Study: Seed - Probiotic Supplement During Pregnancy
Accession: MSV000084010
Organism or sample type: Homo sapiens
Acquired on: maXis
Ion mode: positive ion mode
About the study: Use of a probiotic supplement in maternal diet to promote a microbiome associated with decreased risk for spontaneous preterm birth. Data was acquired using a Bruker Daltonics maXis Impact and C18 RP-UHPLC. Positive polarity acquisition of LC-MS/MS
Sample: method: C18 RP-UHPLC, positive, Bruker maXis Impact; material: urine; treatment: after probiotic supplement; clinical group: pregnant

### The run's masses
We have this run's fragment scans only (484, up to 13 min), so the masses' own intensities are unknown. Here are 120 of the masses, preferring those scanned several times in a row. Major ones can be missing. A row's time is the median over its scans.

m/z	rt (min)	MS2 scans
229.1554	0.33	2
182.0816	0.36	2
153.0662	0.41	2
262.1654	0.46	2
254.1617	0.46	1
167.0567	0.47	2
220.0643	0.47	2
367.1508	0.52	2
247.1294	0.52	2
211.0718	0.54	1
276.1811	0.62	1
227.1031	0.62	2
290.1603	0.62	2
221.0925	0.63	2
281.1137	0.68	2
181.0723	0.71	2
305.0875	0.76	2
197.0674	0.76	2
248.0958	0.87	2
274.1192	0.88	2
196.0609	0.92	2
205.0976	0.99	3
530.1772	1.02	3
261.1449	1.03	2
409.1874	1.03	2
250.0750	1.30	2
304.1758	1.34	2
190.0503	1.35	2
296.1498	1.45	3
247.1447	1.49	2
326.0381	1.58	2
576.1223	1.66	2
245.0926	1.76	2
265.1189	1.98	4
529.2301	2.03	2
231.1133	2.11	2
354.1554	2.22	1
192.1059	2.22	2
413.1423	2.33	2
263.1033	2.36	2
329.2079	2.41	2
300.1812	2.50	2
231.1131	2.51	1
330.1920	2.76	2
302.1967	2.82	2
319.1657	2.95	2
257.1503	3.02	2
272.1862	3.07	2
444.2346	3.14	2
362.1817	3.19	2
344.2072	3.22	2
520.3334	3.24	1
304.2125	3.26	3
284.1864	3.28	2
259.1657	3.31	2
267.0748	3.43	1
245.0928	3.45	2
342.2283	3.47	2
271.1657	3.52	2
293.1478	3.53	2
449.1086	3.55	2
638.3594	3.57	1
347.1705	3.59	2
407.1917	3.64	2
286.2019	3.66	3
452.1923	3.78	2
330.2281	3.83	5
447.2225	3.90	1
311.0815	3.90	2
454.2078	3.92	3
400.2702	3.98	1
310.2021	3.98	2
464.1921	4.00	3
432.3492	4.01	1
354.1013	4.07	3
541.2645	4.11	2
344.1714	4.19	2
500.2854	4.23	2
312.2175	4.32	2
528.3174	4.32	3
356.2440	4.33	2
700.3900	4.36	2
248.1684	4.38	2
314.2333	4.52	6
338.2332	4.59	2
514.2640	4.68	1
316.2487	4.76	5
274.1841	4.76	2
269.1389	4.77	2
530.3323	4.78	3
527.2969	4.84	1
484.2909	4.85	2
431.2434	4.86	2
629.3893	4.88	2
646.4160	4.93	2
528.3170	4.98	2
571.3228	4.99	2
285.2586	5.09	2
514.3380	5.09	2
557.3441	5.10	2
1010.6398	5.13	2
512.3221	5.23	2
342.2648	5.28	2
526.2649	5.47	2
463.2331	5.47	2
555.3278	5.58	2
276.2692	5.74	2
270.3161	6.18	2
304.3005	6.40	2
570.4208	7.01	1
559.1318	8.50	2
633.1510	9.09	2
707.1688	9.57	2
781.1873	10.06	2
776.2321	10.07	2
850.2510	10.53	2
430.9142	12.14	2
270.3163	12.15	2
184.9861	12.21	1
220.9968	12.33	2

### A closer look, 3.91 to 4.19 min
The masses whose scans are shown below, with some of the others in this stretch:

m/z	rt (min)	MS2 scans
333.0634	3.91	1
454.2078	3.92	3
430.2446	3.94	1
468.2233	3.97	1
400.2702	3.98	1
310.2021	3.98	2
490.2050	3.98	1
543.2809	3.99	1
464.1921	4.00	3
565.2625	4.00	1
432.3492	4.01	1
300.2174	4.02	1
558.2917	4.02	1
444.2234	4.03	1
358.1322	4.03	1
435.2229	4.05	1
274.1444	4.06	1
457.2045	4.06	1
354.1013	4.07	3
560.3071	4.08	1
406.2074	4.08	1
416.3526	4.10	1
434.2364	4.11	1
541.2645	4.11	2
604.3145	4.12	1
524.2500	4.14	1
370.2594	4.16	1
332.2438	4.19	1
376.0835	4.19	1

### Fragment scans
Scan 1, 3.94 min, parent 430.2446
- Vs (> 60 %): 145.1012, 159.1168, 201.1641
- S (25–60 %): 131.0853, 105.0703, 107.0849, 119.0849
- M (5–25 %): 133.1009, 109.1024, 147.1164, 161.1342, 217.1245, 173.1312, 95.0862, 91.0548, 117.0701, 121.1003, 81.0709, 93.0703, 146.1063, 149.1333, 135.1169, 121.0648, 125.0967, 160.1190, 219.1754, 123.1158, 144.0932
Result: Ion C21H36NO8+, likely [M+NH4]+ of C21H32O8; structure open.
Peak formulas, by exact mass:
- 81.0709 = C6H9+
- 91.0548 = C7H7+
- 93.0703 = C7H9+
- 95.0862 = C7H11+
- 105.0703 = C8H9+
- 107.0849 = C8H11+
- 117.0701 = C9H9+
- 119.0849 = C9H11+
- 121.0648 = C8H9O+
- 125.0967 = C8H13O+
- 131.0853 = C10H11+
- 133.1009 = C10H13+
- 135.1169 = C10H15+
- 145.1012 = C11H13+
- 147.1164 = C11H15+
- 149.1333 = C11H17+
- 159.1168 = C12H15+
- 201.1641 = C15H21+
- 219.1754 = C15H23O+

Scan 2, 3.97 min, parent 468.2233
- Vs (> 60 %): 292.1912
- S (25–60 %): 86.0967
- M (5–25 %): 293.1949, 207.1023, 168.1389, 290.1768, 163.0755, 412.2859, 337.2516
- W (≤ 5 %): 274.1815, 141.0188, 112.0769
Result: Ion C23H34NO9+, likely [M+H]+ of C23H33NO9; structure open.
Peak formulas, by exact mass:
- 86.0967 = C5H12N+
- 112.0769 = C6H10NO+
- 141.0188 = C6H5O4+
- 163.0755 = C10H11O2+
- 168.1389 = C10H18NO+
- 207.1023 = C12H15O3+
- 274.1815 = C17H24NO2+ loss of C6H10O7
- 292.1912 = C17H26NO3+ loss of C6H8O6
Possible structures for C23H33NO9 [M+H]+ (probability):
- COc1cc(CCCCC(=O)N2CCCCC2)ccc1OC1OC(C(=O)O)C(O)C(O)C1O (in silico) 0.20
- something else 0.80

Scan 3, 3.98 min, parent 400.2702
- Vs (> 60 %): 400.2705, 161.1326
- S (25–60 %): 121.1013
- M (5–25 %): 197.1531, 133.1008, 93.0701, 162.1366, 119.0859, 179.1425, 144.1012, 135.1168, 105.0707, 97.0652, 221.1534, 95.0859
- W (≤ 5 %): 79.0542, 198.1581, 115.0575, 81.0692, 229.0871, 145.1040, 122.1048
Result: Tentatively the lipid CAR 14:2;O2 (C21H37NO6, [M+H]+).
Peak formulas, by exact mass:
- 79.0542 = C6H7+
- 81.0692 = C6H9+
- 93.0701 = C7H9+
- 95.0859 = C7H11+
- 97.0652 = C6H9O+
- 105.0707 = C8H9+
- 119.0859 = C9H11+
- 121.1013 = C9H13+
- 133.1008 = C10H13+
- 135.1168 = C10H15+
- 144.1012 = C7H14NO2+
- 161.1326 = C12H17+
- 179.1425 = C12H19O+
- 197.1531 = C12H21O2+
- 221.1534 = C14H21O2+ loss of C7H17NO4
- 400.2705 = C21H38NO6+ precursor

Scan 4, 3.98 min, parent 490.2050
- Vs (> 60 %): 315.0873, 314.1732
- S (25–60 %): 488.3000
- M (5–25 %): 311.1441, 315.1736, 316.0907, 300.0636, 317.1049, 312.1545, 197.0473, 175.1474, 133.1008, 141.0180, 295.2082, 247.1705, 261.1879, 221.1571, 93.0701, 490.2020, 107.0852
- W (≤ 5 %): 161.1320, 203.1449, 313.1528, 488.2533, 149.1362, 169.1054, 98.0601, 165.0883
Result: Appears at about the same time as scan 2, and together they fit one molecule, C23H33NO9, as [M+H]+ there and [M+Na]+ here. That would make the ion C23H33NNaO9+.

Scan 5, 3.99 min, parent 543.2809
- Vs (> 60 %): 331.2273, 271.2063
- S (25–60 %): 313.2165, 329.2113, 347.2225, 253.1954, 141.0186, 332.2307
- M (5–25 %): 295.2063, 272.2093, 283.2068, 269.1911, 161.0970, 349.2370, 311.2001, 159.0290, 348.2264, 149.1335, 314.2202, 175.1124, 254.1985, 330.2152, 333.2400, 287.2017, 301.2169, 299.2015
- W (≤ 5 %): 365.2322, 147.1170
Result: Ion C27H43O11+, likely [M+H]+ of C27H42O11; structure open. Class: Steroids and steroid derivatives.
Peak formulas, by exact mass:
- 141.0186 = C6H5O4+
- 147.1170 = C11H15+
- 149.1335 = C11H17+
- 159.0290 = C6H7O5+
- 161.0970 = C11H13O+
- 175.1124 = C12H15O+
- 253.1954 = C19H25+
- 269.1911 = C19H25O+
- 271.2063 = C19H27O+
- 283.2068 = C20H27O+
- 287.2017 = C19H27O2+
- 295.2063 = C21H27O+
- 299.2015 = C20H27O2+
- 301.2169 = C20H29O2+
- 313.2165 = C21H29O2+
- 329.2113 = C21H29O3+
- 331.2273 = C21H31O3+
- 347.2225 = C21H31O4+ loss of C6H12O7
- 365.2322 = C21H33O5+ loss of C6H10O6
Possible structures for C27H42O11 [M+H]+ (probability):
- CC12CCC(OC3OC(C(=O)O)C(O)C(O)C3O)CC1CCC1C2C(=O)CC2(C)C1CCC2(O)C(O)CO 0.23
- Cortolone-3-glucuronide, CC12CC(OC3OC(C(=O)O)C(O)C(O)C3O)CCC1CCC1C2C(=O)CC2(C)C1CCC2(O)C(O)CO 0.13
- CC12CCC(O)CC1CCC1C2C(O)CC2(C)C1CCC2(O)C(=O)COC1OC(C(=O)O)C(O)C(O)C1O 0.05
- something else 0.59

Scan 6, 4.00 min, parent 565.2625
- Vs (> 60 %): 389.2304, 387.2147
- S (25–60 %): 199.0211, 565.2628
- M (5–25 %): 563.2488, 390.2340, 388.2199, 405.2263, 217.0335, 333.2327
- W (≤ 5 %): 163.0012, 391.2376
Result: Comes out with scan 5, and the two masses fit one molecule, C27H42O11, as [M+H]+ there and [M+Na]+ here. So this ion is probably C27H42NaO11+.
Peak formulas, by exact mass:
- 163.0012 = C6H4NaO4+
- 199.0211 = C6H8NaO6+
- 387.2147 = C21H32NaO5+ loss of C6H10O6
- 389.2304 = C21H34NaO5+ loss of C6H8O6
- 405.2263 = C21H34NaO6+ loss of C6H8O5
- 565.2628 = C27H42NaO11+ precursor
Possible structures for C27H42O11 [M+Na]+ (probability):
- Cortolone-3-glucuronide, CC12CC(OC3OC(C(=O)O)C(O)C(O)C3O)CCC1CCC1C2C(=O)CC2(C)C1CCC2(O)C(O)CO 0.46
- CC12CCC(O)CC1CCC1C2C(O)CC2(C)C1CCC2(O)C(=O)COC1OC(C(=O)O)C(O)C(O)C1O 0.06
- CC12CCC(OC3OC(C(=O)O)C(O)C(O)C3O)CC1CCC1C2C(O)CC2(C)C1CCC2(O)C(=O)CO 0.04
- something else 0.44

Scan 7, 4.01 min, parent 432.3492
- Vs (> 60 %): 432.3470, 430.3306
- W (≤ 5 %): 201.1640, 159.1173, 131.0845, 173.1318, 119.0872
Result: Tentative composition C27H46NO3+. This scan alone may not settle the call.

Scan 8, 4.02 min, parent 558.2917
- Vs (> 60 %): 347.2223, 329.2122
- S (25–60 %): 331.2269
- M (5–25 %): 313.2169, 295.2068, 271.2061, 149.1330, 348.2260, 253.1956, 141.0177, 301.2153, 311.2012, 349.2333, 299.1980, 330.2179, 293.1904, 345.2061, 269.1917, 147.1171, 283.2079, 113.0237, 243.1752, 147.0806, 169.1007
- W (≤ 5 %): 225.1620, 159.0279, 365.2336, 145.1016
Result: Ion C27H44NO11+, likely [M+NH4]+ of C27H40O11; structure open.
Peak formulas, by exact mass:
- 113.0237 = C5H5O3+
- 141.0177 = C6H5O4+
- 145.1016 = C11H13+
- 147.0806 = C10H11O+
- 147.1171 = C11H15+
- 149.1330 = C11H17+
- 169.1007 = C13H13+
- 243.1752 = C17H23O+
- 253.1956 = C19H25+
- 271.2061 = C19H27O+
- 293.1904 = C21H25O+
- 295.2068 = C21H27O+
- 313.2169 = C21H29O2+
- 329.2122 = C21H29O3+
- 331.2269 = C21H31O3+
- 345.2061 = C21H29O4+
- 347.2223 = C21H31O4+
- 365.2336 = C21H33O5+ loss of C6H11NO6
Possible structures for C27H40O11 [M+NH4]+ (probability):
- CC12CCC(OC3OC(C(=O)O)C(O)C(O)C3O)CC1CCC1C2C(=O)CC2(C)C1CCC2(O)C(=O)CO 0.19
- CC12CCC(O)CC1CCC1C2C(=O)CC2(C)C1CCC2(O)C(=O)COC1OC(C(=O)O)C(O)C(O)C1O 0.19
- Tetrahydroaldosterone-3-glucuronide, CC12CCC(OC3OC(C(=O)O)C(O)C(O)C3O)CC1CCC1C2C2CC3(C(O)O2)C(C(=O)CO)CCC13 0.03
- something else 0.59

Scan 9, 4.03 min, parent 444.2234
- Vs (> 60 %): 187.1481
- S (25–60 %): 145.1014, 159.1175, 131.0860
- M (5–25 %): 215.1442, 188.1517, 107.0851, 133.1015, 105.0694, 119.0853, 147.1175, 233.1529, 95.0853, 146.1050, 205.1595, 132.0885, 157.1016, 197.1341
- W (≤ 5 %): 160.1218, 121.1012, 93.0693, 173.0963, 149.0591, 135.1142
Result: Ion C21H34NO9+, likely [M+NH4]+ of C21H30O9; structure open.
Peak formulas, by exact mass:
- 93.0693 = C7H9+
- 95.0853 = C7H11+
- 105.0694 = C8H9+
- 107.0851 = C8H11+
- 119.0853 = C9H11+
- 121.1012 = C9H13+
- 131.0860 = C10H11+
- 133.1015 = C10H13+
- 145.1014 = C11H13+
- 147.1175 = C11H15+
- 149.0591 = C9H9O2+
- 157.1016 = C12H13+
- 159.1175 = C12H15+
- 173.0963 = C12H13O+
- 187.1481 = C14H19+
- 205.1595 = C14H21O+
- 215.1442 = C15H19O+

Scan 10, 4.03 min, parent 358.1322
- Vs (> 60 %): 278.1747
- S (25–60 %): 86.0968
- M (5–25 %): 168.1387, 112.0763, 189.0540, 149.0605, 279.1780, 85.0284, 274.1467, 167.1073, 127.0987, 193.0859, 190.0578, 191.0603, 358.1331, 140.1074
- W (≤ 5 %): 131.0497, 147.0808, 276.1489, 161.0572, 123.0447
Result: Ion C16H24NO6S+, likely [M+H]+ of C16H23NO6S; structure open.

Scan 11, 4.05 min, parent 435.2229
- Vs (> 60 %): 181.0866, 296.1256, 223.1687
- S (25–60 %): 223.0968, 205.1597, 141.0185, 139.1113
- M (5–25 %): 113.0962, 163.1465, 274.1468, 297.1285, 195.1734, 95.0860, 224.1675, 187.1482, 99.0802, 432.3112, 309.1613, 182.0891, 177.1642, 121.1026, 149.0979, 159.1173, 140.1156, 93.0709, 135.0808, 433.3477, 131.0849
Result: Tentative composition C20H35O10+.
Peak formulas, by exact mass:
- 93.0709 = C7H9+
- 95.0860 = C7H11+
- 99.0802 = C6H11O+
- 113.0962 = C7H13O+
- 131.0849 = C10H11+
- 135.0808 = C9H11O+
- 139.1113 = C9H15O+
- 141.0185 = C6H5O4+
- 159.1173 = C12H15+
- 177.1642 = C13H21+
- 181.0866 = C10H13O3+
- 187.1482 = C14H19+
- 205.1597 = C14H21O+
- 223.0968 = C12H15O4+

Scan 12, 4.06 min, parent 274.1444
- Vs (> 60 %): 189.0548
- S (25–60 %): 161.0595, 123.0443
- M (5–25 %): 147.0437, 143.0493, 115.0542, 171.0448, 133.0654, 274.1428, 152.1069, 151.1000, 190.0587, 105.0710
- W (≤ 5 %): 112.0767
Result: The ion is C16H20NO3+.
Peak formulas, by exact mass:
- 105.0710 = C8H9+ loss of C8H11NO3
- 112.0767 = C6H10NO+ loss of C10H10O2
- 115.0542 = C9H7+ loss of C7H13NO3
- 123.0443 = C7H7O2+ loss of C9H13NO
- 133.0654 = C9H9O+ loss of C7H11NO2
- 143.0493 = C10H7O+ loss of C6H13NO2
- 147.0437 = C9H7O2+ loss of C7H13NO
- 151.1000 = C9H13NO+•
- 152.1069 = C9H14NO+ loss of C7H6O2
- 161.0595 = C10H9O2+ loss of C6H11NO
- 171.0448 = C11H7O2+ loss of C5H13NO
- 189.0548 = C11H9O3+ loss of C5H11N
- 274.1428 = C16H20NO3+ precursor

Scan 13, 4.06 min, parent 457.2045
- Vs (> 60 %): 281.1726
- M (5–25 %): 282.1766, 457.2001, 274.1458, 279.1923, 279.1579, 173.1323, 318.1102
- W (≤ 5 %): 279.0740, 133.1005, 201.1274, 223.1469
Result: Tentative composition C20H34NaO10+. Another ion of the same compound would help confirm this.
Peak formulas, by exact mass:
- 133.1005 = C10H13+
- 173.1323 = C13H17+
- 201.1274 = C14H17O+
- 279.1579 = C14H24NaO4+ loss of C6H10O6
- 281.1726 = C14H26NaO4+ loss of C6H8O6
- 457.2001 = C20H34NaO10+ precursor

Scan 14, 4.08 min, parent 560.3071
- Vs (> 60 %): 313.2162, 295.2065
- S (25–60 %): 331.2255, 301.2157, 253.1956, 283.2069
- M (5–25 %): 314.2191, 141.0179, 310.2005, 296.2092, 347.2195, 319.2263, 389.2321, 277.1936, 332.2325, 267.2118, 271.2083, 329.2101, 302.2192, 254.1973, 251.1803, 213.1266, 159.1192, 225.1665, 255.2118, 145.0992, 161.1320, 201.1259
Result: Tentative composition C27H46NO11+.

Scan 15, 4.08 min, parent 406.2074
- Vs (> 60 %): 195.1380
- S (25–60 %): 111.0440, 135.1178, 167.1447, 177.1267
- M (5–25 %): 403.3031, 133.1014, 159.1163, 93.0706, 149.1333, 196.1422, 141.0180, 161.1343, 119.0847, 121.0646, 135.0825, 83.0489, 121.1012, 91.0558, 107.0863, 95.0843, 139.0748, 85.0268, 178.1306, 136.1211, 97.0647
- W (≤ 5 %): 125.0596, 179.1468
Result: Ion C18H32NO9+, likely [M+NH4]+ of C18H28O9; structure open.
Peak formulas, by exact mass:
- 83.0489 = C5H7O+
- 93.0706 = C7H9+
- 97.0647 = C6H9O+
- 107.0863 = C8H11+
- 111.0440 = C6H7O2+
- 121.0646 = C8H9O+
- 121.1012 = C9H13+
- 125.0596 = C7H9O2+
- 133.1014 = C10H13+
- 135.1178 = C10H15+
- 139.0748 = C8H11O2+
- 141.0180 = C6H5O4+
- 149.1333 = C11H17+
- 159.1163 = C12H15+
- 195.1380 = C12H19O2+

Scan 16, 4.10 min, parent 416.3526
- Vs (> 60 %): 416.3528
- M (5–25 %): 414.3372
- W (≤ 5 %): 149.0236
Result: Tentative composition C27H46NO2+.

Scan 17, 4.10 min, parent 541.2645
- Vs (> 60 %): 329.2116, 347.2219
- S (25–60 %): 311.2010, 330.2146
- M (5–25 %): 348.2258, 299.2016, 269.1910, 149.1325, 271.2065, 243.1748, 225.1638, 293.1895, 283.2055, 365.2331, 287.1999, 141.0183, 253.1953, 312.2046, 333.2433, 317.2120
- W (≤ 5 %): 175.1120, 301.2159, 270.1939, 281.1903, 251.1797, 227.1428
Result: [M+H]+ of C27H40O11; a weak lead is CC12CCC(OC3OC(C(=O)O)C(O)C(O)C3O)CC1CCC1C2C(=O)CC2(C)C1CCC2(O)C(=O)CO or something close to it. Class: Steroids and steroid derivatives.
Peak formulas, by exact mass:
- 141.0183 = C6H5O4+
- 149.1325 = C11H17+
- 175.1120 = C12H15O+
- 225.1638 = C17H21+
- 227.1428 = C16H19O+
- 243.1748 = C17H23O+
- 251.1797 = C19H23+
- 253.1953 = C19H25+
- 269.1910 = C19H25O+
- 271.2065 = C19H27O+
- 281.1903 = C20H25O+
- 283.2055 = C20H27O+
- 299.2016 = C20H27O2+
- 301.2159 = C20H29O2+
- 311.2010 = C21H27O2+
- 317.2120 = C20H29O3+
- 329.2116 = C21H29O3+
- 333.2433 = C21H33O3+
- 347.2219 = C21H31O4+ loss of C6H10O7
- 365.2331 = C21H33O5+ loss of C6H8O6
Possible structures for C27H40O11 [M+H]+ (probability):
- CC12CCC(OC3OC(C(=O)O)C(O)C(O)C3O)CC1CCC1C2C(=O)CC2(C)C1CCC2(O)C(=O)CO 0.33
- CC12CCC(O)CC1CCC1C2C(=O)CC2(C)C1CCC2(O)C(=O)COC1OC(C(=O)O)C(O)C(O)C1O 0.23
- something else 0.44

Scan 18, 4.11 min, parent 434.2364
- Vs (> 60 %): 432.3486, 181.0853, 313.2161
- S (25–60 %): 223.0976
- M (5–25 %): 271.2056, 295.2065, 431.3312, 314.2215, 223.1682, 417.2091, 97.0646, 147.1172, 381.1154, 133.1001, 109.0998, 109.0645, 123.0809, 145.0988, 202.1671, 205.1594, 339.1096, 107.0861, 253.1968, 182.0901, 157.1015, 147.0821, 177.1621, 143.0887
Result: Tentative composition C24H36NO4S+.

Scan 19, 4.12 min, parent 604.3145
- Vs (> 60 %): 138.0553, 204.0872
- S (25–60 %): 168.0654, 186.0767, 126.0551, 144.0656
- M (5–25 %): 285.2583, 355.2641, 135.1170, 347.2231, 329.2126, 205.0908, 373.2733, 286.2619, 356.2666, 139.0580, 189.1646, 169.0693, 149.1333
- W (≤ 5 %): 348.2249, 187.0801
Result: Small ions: 168.0654 C8H10NO3+, 144.0656 C6H10NO3+, 138.0553 C7H8NO2+, 135.1170 C10H15+, 126.0551 C6H8NO2+.

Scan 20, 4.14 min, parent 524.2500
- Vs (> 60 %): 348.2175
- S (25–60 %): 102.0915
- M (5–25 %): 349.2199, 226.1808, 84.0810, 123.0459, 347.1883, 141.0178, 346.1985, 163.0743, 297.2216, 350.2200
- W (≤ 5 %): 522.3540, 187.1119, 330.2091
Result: Tentative composition C26H38NO10+.
Peak formulas, by exact mass:
- 84.0810 = C5H10N+
- 102.0915 = C5H12NO+
- 141.0178 = C6H5O4+
- 187.1119 = C13H15O+
- 226.1808 = C13H24NO2+
- 297.2216 = C21H29O+
- 348.2175 = C20H30NO4+ loss of C6H8O6

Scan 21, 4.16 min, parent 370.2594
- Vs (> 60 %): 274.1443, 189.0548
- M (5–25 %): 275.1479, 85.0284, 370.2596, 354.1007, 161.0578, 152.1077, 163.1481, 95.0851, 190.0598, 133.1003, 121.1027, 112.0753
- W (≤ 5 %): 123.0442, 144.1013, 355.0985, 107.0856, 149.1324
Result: Tentative composition C20H36NO5+. Much of the strong signal is not assigned to this ion.

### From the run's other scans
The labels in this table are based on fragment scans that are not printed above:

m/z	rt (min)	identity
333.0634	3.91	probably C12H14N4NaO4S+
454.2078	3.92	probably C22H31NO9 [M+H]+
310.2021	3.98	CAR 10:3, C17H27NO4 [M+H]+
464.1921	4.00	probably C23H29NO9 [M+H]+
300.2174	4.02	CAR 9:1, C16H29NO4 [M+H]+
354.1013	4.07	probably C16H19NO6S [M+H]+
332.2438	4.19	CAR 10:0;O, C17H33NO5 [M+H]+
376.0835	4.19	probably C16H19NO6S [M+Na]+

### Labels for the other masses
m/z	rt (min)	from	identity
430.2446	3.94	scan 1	probably C21H32O8 [M+NH4]+
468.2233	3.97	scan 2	probably C23H33NO9 [M+H]+
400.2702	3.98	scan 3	tentatively CAR 14:2;O2, C21H37NO6 [M+H]+
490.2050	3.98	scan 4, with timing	probably [M+Na]+ of the molecule that gives 468.2233 (C23H33NO9)
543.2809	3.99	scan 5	probably C27H42O11 [M+H]+
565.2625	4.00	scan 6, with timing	probably [M+Na]+ of the molecule that gives 543.2809 (C27H42O11)
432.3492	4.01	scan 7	tentatively C27H46NO3+
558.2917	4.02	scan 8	probably C27H40O11 [M+NH4]+
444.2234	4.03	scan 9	probably C21H30O9 [M+NH4]+
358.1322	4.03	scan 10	probably C16H23NO6S [M+H]+
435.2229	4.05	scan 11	tentatively C20H35O10+
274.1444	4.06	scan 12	C16H20NO3+
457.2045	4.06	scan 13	tentatively C20H34NaO10+
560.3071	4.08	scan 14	tentatively C27H46NO11+
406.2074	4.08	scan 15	probably C18H28O9 [M+NH4]+
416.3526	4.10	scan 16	tentatively C27H46NO2+
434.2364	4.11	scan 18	tentatively C24H36NO4S+
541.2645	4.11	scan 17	tentatively CC12CCC(OC3OC(C(=O)O)C(O)C(O)C3O)CC1CCC1C2C(=O)CC2(C)C1CCC2(O)C(=O)CO or an isomer, C27H40O11 [M+H]+
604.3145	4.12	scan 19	unlabelled
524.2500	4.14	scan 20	tentatively C26H38NO10+
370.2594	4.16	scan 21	tentatively C20H36NO5+ (the spectrum may be mixed)

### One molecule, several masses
- At 3.97 min, 2 masses probably come from one molecule, C23H33NO9: 468.2233 [M+H]+ and 490.2050 [M+Na]+.
- At 3.99 min, 2 masses probably come from one molecule, C27H42O11: 543.2809 [M+H]+ and 565.2625 [M+Na]+.